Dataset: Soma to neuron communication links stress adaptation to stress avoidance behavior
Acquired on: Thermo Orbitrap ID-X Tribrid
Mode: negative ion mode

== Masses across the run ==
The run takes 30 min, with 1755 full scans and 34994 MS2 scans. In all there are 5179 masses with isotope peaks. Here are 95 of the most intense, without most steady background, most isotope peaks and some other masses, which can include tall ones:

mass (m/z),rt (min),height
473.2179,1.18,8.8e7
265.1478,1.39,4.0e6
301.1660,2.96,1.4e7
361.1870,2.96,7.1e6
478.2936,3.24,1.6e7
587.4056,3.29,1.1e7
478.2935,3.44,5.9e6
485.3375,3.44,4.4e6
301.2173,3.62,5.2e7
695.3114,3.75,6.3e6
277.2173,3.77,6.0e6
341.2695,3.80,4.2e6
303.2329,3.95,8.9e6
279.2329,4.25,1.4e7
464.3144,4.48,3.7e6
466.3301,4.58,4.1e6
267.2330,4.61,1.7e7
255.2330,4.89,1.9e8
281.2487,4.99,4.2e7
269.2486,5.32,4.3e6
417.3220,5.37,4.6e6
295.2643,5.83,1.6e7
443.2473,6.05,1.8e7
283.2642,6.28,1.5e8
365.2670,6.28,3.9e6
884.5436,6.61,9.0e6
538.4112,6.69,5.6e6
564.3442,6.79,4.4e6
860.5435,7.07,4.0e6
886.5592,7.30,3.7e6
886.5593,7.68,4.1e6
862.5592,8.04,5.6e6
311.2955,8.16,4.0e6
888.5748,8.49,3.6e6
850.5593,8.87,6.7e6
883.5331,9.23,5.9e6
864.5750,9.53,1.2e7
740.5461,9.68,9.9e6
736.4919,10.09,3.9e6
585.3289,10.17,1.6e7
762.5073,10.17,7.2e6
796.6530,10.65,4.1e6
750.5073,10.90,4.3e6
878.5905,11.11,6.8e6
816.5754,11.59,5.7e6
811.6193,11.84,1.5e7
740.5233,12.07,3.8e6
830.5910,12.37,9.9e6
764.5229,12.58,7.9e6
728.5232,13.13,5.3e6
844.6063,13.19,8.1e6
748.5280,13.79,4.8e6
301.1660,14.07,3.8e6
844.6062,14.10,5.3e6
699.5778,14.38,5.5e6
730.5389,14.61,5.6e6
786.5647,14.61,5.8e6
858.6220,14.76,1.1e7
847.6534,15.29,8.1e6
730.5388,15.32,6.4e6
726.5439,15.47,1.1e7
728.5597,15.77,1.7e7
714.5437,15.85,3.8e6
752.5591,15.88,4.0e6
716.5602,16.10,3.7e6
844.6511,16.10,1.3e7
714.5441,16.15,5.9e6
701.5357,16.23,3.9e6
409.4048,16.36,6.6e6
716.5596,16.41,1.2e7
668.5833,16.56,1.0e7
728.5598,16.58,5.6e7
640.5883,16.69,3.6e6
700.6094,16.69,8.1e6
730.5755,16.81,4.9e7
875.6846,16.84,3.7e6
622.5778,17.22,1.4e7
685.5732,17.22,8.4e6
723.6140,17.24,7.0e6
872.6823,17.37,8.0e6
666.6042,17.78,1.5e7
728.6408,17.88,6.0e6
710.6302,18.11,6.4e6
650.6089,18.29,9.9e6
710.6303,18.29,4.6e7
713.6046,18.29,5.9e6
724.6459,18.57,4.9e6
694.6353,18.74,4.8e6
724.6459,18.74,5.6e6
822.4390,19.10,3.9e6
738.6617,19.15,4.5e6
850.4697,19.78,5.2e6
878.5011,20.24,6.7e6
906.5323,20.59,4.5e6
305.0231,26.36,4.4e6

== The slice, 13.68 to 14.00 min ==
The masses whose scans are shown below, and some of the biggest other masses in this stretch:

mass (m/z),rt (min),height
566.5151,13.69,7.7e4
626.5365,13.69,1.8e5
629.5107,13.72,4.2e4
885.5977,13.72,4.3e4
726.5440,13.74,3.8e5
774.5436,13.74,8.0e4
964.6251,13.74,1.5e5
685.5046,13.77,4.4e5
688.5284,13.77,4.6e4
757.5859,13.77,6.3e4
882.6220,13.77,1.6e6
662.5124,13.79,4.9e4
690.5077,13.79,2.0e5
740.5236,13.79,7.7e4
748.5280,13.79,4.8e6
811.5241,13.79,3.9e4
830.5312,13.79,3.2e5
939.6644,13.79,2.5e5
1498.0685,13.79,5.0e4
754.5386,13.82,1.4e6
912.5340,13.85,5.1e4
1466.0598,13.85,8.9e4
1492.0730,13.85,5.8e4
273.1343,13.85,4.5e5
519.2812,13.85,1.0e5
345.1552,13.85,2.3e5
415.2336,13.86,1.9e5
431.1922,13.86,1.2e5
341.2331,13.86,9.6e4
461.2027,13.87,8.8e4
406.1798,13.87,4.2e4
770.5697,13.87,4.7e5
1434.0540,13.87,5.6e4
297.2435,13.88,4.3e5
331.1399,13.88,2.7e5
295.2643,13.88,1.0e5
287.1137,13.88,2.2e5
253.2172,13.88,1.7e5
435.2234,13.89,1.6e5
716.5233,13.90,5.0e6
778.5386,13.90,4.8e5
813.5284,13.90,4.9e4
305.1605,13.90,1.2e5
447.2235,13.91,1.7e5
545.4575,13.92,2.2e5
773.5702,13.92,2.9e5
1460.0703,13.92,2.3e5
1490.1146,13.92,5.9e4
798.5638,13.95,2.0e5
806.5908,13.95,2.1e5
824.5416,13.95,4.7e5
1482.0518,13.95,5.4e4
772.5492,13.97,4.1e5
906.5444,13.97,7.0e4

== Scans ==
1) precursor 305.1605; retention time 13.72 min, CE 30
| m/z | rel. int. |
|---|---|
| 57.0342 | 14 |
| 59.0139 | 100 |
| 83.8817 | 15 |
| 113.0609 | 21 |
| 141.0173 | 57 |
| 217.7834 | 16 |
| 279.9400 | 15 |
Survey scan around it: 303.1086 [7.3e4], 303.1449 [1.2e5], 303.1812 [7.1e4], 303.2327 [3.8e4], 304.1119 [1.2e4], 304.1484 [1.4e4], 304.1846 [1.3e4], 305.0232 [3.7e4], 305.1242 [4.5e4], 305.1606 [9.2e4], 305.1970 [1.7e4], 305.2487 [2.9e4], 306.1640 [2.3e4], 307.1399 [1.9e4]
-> Best ion formula, uncertain: C14H25O7-. This scan alone may not settle the call. Confidence 0.80. The spectrum may be mixed.

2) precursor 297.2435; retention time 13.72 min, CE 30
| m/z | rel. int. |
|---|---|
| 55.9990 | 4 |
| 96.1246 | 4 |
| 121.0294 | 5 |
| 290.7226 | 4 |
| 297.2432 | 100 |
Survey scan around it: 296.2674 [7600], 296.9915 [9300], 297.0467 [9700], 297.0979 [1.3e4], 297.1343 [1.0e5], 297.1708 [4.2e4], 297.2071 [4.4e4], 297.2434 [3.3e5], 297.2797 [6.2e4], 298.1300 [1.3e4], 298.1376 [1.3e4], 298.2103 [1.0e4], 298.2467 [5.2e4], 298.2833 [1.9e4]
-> Best ion formula, uncertain: C18H33O3-. This scan alone may not settle the call.

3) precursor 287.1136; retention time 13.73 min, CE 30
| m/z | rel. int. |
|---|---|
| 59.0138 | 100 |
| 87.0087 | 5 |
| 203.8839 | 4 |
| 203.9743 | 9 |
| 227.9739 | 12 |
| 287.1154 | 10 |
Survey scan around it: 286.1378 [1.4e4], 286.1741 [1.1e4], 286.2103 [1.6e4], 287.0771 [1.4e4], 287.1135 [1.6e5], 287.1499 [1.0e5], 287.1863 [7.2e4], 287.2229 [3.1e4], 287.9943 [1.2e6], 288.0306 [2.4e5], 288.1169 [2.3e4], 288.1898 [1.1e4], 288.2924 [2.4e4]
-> Best ion formula, uncertain: C13H19O7-. Confidence 0.56. The spectrum may be mixed.

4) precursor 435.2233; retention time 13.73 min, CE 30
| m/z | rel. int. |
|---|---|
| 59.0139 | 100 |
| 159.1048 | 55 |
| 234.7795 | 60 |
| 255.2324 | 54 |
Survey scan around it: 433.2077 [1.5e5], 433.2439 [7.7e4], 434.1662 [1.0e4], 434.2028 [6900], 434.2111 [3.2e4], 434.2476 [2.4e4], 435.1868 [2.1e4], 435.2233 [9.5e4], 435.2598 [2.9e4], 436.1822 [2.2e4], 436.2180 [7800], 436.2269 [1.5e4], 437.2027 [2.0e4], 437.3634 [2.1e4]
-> Ion formula C20H35O10-; adduct and structure open. This scan alone may not settle the call. Confidence 0.92.

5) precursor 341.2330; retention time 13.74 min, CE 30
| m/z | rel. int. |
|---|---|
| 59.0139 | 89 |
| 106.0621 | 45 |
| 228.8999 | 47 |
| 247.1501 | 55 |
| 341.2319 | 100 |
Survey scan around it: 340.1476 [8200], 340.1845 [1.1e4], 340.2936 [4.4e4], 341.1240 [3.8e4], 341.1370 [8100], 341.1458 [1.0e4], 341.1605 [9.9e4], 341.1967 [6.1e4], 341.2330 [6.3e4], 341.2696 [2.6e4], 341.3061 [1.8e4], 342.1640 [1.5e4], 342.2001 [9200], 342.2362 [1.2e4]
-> Ion formula C19H33O5-; adduct and structure open. The spectrum may be mixed.

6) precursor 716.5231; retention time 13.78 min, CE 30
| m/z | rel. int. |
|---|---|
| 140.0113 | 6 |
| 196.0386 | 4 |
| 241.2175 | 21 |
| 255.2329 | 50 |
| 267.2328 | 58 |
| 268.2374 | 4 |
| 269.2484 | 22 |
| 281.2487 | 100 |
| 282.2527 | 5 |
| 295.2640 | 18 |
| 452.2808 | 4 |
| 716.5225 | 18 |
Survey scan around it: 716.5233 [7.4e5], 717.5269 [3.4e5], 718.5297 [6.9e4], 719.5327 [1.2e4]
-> Level 3: PE 34:1 | C39H76NO8P | [M-H]-.

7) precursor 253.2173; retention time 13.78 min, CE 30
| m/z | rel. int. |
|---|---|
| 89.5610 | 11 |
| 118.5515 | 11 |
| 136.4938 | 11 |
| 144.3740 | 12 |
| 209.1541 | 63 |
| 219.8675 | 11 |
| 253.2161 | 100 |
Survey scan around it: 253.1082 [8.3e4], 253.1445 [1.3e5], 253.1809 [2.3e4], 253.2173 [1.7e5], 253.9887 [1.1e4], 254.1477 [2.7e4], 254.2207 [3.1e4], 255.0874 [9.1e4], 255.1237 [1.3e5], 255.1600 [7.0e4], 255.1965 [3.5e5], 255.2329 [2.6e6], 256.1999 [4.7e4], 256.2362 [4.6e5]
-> Ion formula C16H29O2-; adduct and structure open. This scan alone may not settle the call. Confidence 0.98. The spectrum may be mixed.

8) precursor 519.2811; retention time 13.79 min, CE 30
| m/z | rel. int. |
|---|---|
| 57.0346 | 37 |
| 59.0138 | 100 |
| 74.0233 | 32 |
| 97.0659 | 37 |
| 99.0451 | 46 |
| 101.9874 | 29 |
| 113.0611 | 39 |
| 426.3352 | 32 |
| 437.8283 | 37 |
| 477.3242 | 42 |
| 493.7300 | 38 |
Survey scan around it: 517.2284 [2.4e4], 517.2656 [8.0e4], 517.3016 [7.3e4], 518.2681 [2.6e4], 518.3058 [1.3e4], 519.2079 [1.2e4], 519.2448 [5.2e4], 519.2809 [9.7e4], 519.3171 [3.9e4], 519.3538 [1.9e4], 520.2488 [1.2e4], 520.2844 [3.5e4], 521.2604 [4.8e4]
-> Best ion formula, uncertain: C25H43O11-. This ion alone may not settle the call. Confidence 0.64. The spectrum may be mixed.

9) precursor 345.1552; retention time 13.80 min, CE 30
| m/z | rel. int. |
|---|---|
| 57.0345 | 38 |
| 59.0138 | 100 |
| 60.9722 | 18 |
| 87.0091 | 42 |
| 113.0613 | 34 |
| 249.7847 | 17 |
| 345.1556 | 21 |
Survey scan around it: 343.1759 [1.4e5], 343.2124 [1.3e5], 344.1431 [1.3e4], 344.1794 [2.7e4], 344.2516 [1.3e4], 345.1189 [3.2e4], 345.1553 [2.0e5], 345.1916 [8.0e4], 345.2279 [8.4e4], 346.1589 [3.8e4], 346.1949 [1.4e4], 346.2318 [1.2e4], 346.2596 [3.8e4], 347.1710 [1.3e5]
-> Ion formula C16H25O8-; adduct and structure open. Confidence 0.97.

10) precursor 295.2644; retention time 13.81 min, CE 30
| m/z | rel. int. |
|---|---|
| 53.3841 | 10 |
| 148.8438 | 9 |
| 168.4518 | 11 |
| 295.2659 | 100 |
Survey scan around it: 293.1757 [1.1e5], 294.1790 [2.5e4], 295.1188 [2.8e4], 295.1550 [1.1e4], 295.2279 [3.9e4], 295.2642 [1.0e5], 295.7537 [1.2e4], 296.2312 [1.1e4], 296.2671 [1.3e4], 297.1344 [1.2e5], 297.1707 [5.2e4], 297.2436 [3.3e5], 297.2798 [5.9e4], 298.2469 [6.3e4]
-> Ion formula C19H35O2-; adduct and structure open. May be an in-source fragment.

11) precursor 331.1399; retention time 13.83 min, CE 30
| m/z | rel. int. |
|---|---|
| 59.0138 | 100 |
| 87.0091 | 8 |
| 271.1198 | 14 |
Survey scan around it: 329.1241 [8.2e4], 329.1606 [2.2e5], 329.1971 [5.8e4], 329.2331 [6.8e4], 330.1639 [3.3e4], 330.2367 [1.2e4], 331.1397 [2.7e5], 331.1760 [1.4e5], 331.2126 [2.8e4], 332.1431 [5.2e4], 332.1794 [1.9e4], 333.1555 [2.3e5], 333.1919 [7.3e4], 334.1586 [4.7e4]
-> Ion formula C15H23O8-; adduct and structure open. Confidence 0.99.

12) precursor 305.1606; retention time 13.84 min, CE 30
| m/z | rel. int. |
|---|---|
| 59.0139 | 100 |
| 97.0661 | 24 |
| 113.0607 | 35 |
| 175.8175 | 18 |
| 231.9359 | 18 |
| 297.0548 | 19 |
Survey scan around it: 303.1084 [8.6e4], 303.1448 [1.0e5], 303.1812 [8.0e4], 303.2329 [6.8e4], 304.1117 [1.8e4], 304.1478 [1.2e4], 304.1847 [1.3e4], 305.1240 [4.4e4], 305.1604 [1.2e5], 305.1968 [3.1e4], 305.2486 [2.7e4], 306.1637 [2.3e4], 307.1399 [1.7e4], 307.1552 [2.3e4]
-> Ion formula C14H25O7-; adduct and structure open. Confidence 0.97.

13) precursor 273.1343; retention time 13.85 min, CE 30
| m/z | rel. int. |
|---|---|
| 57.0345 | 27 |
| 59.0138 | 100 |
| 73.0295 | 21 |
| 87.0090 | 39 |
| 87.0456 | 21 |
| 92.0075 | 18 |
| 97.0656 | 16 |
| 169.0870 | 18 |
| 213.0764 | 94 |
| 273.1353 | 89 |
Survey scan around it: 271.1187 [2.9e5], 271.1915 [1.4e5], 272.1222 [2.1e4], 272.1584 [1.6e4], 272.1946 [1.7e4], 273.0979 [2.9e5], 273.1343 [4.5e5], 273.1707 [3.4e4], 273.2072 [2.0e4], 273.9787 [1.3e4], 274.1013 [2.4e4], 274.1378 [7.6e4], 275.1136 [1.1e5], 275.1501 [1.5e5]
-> Ion formula C13H21O6-; adduct and structure open. Confidence 1.00.

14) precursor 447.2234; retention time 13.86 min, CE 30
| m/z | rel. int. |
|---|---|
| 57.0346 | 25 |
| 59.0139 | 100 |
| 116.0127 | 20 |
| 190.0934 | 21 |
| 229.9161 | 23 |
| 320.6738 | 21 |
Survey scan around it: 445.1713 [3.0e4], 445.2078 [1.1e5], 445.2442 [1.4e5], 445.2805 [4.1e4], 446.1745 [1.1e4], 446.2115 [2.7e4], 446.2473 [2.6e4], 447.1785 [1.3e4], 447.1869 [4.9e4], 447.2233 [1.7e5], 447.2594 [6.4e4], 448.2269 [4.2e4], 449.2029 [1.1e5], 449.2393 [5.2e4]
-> Ion formula C21H35O10-; adduct and structure open. This scan alone may not settle the call. Confidence 0.94.

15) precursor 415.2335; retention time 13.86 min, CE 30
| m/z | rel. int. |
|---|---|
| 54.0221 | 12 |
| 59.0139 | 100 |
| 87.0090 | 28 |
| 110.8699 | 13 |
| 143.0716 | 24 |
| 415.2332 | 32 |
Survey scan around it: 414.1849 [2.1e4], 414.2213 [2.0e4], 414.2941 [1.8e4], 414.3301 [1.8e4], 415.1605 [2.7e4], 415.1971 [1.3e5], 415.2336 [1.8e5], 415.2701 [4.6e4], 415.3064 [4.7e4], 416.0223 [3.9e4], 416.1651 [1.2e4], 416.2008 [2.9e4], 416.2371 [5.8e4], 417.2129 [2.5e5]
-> Best ion formula, uncertain: C21H35O8-. Confidence 0.53. The spectrum may be mixed.

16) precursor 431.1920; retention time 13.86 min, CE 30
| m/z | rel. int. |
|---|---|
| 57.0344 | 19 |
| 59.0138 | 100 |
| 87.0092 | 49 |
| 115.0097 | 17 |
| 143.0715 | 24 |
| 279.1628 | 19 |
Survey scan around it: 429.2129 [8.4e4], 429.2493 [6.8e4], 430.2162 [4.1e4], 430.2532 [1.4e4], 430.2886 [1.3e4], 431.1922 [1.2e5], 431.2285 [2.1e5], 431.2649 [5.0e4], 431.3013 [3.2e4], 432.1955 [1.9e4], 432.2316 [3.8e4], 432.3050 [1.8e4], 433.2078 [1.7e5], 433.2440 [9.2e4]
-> Ion formula C20H31O10-; adduct and structure open. Confidence 0.95.

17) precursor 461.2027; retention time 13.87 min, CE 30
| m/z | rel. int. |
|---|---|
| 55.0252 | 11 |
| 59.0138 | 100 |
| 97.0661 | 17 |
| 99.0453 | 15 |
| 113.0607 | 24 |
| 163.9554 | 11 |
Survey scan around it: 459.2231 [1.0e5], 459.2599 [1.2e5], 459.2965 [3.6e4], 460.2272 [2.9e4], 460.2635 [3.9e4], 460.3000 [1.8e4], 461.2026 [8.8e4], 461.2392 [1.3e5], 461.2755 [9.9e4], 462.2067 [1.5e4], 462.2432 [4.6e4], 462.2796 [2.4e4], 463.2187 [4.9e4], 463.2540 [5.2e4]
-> Ion formula C21H33O11-; adduct and structure open. Confidence 0.99.

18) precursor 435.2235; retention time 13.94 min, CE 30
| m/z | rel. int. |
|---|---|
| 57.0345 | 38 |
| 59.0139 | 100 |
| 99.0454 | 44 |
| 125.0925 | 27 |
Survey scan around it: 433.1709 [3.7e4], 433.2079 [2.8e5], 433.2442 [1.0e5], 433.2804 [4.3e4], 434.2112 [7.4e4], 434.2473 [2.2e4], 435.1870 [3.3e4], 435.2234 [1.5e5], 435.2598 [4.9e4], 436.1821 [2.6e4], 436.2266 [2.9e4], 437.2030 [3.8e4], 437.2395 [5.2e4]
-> Best ion formula, uncertain: C20H35O10-. This scan alone may not settle the call. Confidence 0.88.

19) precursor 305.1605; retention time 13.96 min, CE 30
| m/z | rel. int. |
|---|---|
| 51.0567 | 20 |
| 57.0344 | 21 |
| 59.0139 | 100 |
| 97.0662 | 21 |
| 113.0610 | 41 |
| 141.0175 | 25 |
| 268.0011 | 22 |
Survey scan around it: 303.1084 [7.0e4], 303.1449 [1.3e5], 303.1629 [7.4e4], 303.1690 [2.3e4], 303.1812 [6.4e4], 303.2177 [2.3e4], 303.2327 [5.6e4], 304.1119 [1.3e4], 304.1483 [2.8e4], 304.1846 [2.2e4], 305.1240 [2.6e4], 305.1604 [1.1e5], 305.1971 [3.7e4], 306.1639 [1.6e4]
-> Best ion formula, uncertain: C14H25O7-. This scan alone may not settle the call. Confidence 0.86.

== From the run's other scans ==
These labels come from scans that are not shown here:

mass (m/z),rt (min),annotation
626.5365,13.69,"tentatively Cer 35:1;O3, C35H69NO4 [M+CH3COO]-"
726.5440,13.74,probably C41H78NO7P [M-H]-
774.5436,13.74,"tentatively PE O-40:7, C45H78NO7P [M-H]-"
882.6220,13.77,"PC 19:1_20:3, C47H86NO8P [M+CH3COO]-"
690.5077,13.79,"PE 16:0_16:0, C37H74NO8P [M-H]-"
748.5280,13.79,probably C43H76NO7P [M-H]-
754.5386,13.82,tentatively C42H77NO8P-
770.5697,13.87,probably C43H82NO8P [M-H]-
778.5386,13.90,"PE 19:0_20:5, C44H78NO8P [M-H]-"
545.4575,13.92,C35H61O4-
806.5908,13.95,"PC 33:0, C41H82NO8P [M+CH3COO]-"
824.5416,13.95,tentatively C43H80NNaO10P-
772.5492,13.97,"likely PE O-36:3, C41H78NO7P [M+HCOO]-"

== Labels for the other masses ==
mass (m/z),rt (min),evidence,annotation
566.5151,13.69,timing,probably [M-H]- of the molecule that gives 626.5365 (tentatively Cer 35:1;O3)
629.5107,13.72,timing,probably [M+NO3]- of the molecule that gives 626.5365 (tentatively Cer 35:1;O3)
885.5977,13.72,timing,probably [M+NO3]- of the molecule that gives 882.6220 (PC 19:1_20:3)
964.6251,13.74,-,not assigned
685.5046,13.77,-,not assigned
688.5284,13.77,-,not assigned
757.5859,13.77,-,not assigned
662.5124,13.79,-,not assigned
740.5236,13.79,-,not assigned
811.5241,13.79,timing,probably [M+NO3]- of the molecule that gives 748.5280 (C43H76NO7P)
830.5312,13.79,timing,probably [M-H+CH3COONa]- of the molecule that gives 748.5280 (C43H76NO7P)
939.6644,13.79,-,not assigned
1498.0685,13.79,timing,probably [2M-H]- of the molecule that gives 748.5280 (C43H76NO7P)
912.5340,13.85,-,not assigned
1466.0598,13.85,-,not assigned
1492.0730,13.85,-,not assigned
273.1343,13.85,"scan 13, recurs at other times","C13H21O6- (perhaps background, or a peak's tail)"
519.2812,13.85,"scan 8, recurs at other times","tentatively C25H43O11- (the spectrum may be mixed) (perhaps background, or a peak's tail)"
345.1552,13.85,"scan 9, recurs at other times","C16H25O8- (perhaps background, or a peak's tail)"
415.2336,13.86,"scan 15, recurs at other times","tentatively C21H35O8- (the spectrum may be mixed) (perhaps background, or a peak's tail)"
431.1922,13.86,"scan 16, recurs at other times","C20H31O10- (perhaps background, or a peak's tail)"
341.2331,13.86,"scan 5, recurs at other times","probably C19H33O5- (the spectrum may be mixed) (perhaps background, or a peak's tail)"
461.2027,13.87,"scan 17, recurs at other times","C21H33O11- (perhaps background, or a peak's tail)"
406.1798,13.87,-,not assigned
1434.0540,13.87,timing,probably [2M-H]- of the molecule that gives 716.5233 (PE 34:1)
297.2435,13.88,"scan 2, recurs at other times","tentatively C18H33O3- (perhaps background, or a peak's tail)"
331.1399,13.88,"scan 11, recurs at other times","C15H23O8- (perhaps background, or a peak's tail)"
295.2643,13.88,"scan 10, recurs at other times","probably C19H35O2- (perhaps background, or a peak's tail)"
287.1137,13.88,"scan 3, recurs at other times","tentatively C13H19O7- (the spectrum may be mixed) (perhaps background, or a peak's tail)"
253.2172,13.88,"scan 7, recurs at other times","probably C16H29O2- (the spectrum may be mixed) (perhaps background, or a peak's tail)"
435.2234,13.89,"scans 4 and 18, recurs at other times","probably C20H35O10- (perhaps background, or a peak's tail)"
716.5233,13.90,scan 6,"PE 34:1, C39H76NO8P [M-H]-"
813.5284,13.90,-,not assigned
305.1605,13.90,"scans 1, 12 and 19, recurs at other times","tentatively C14H25O7- (the spectrum may be mixed) (perhaps background, or a peak's tail)"
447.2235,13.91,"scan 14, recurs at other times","probably C21H35O10- (perhaps background, or a peak's tail)"
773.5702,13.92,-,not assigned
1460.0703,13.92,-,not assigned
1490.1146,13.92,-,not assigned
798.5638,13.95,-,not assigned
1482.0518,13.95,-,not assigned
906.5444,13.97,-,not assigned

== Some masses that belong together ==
- At 13.69 min, 3 masses probably come from one molecule, tentatively Cer 35:1;O3 (C35H69NO4): 626.5365 [M+CH3COO]-, 566.5151 [M-H]- and 629.5107 [M+NO3]-.
- At 13.77 min, 2 masses probably come from one molecule, PC 19:1_20:3 (C47H86NO8P): 882.6220 [M+CH3COO]- and 885.5977 [M+NO3]-.
- At 13.79 min, 4 masses probably come from one molecule, C43H76NO7P: 748.5280 [M-H]-, 811.5241 [M+NO3]-, 830.5312 [M-H+CH3COONa]- and 1498.0685 [2M-H]-.
- At 13.90 min, 2 masses probably come from one molecule, PE 34:1 (C39H76NO8P): 716.5233 [M-H]- and 1434.0540 [2M-H]-.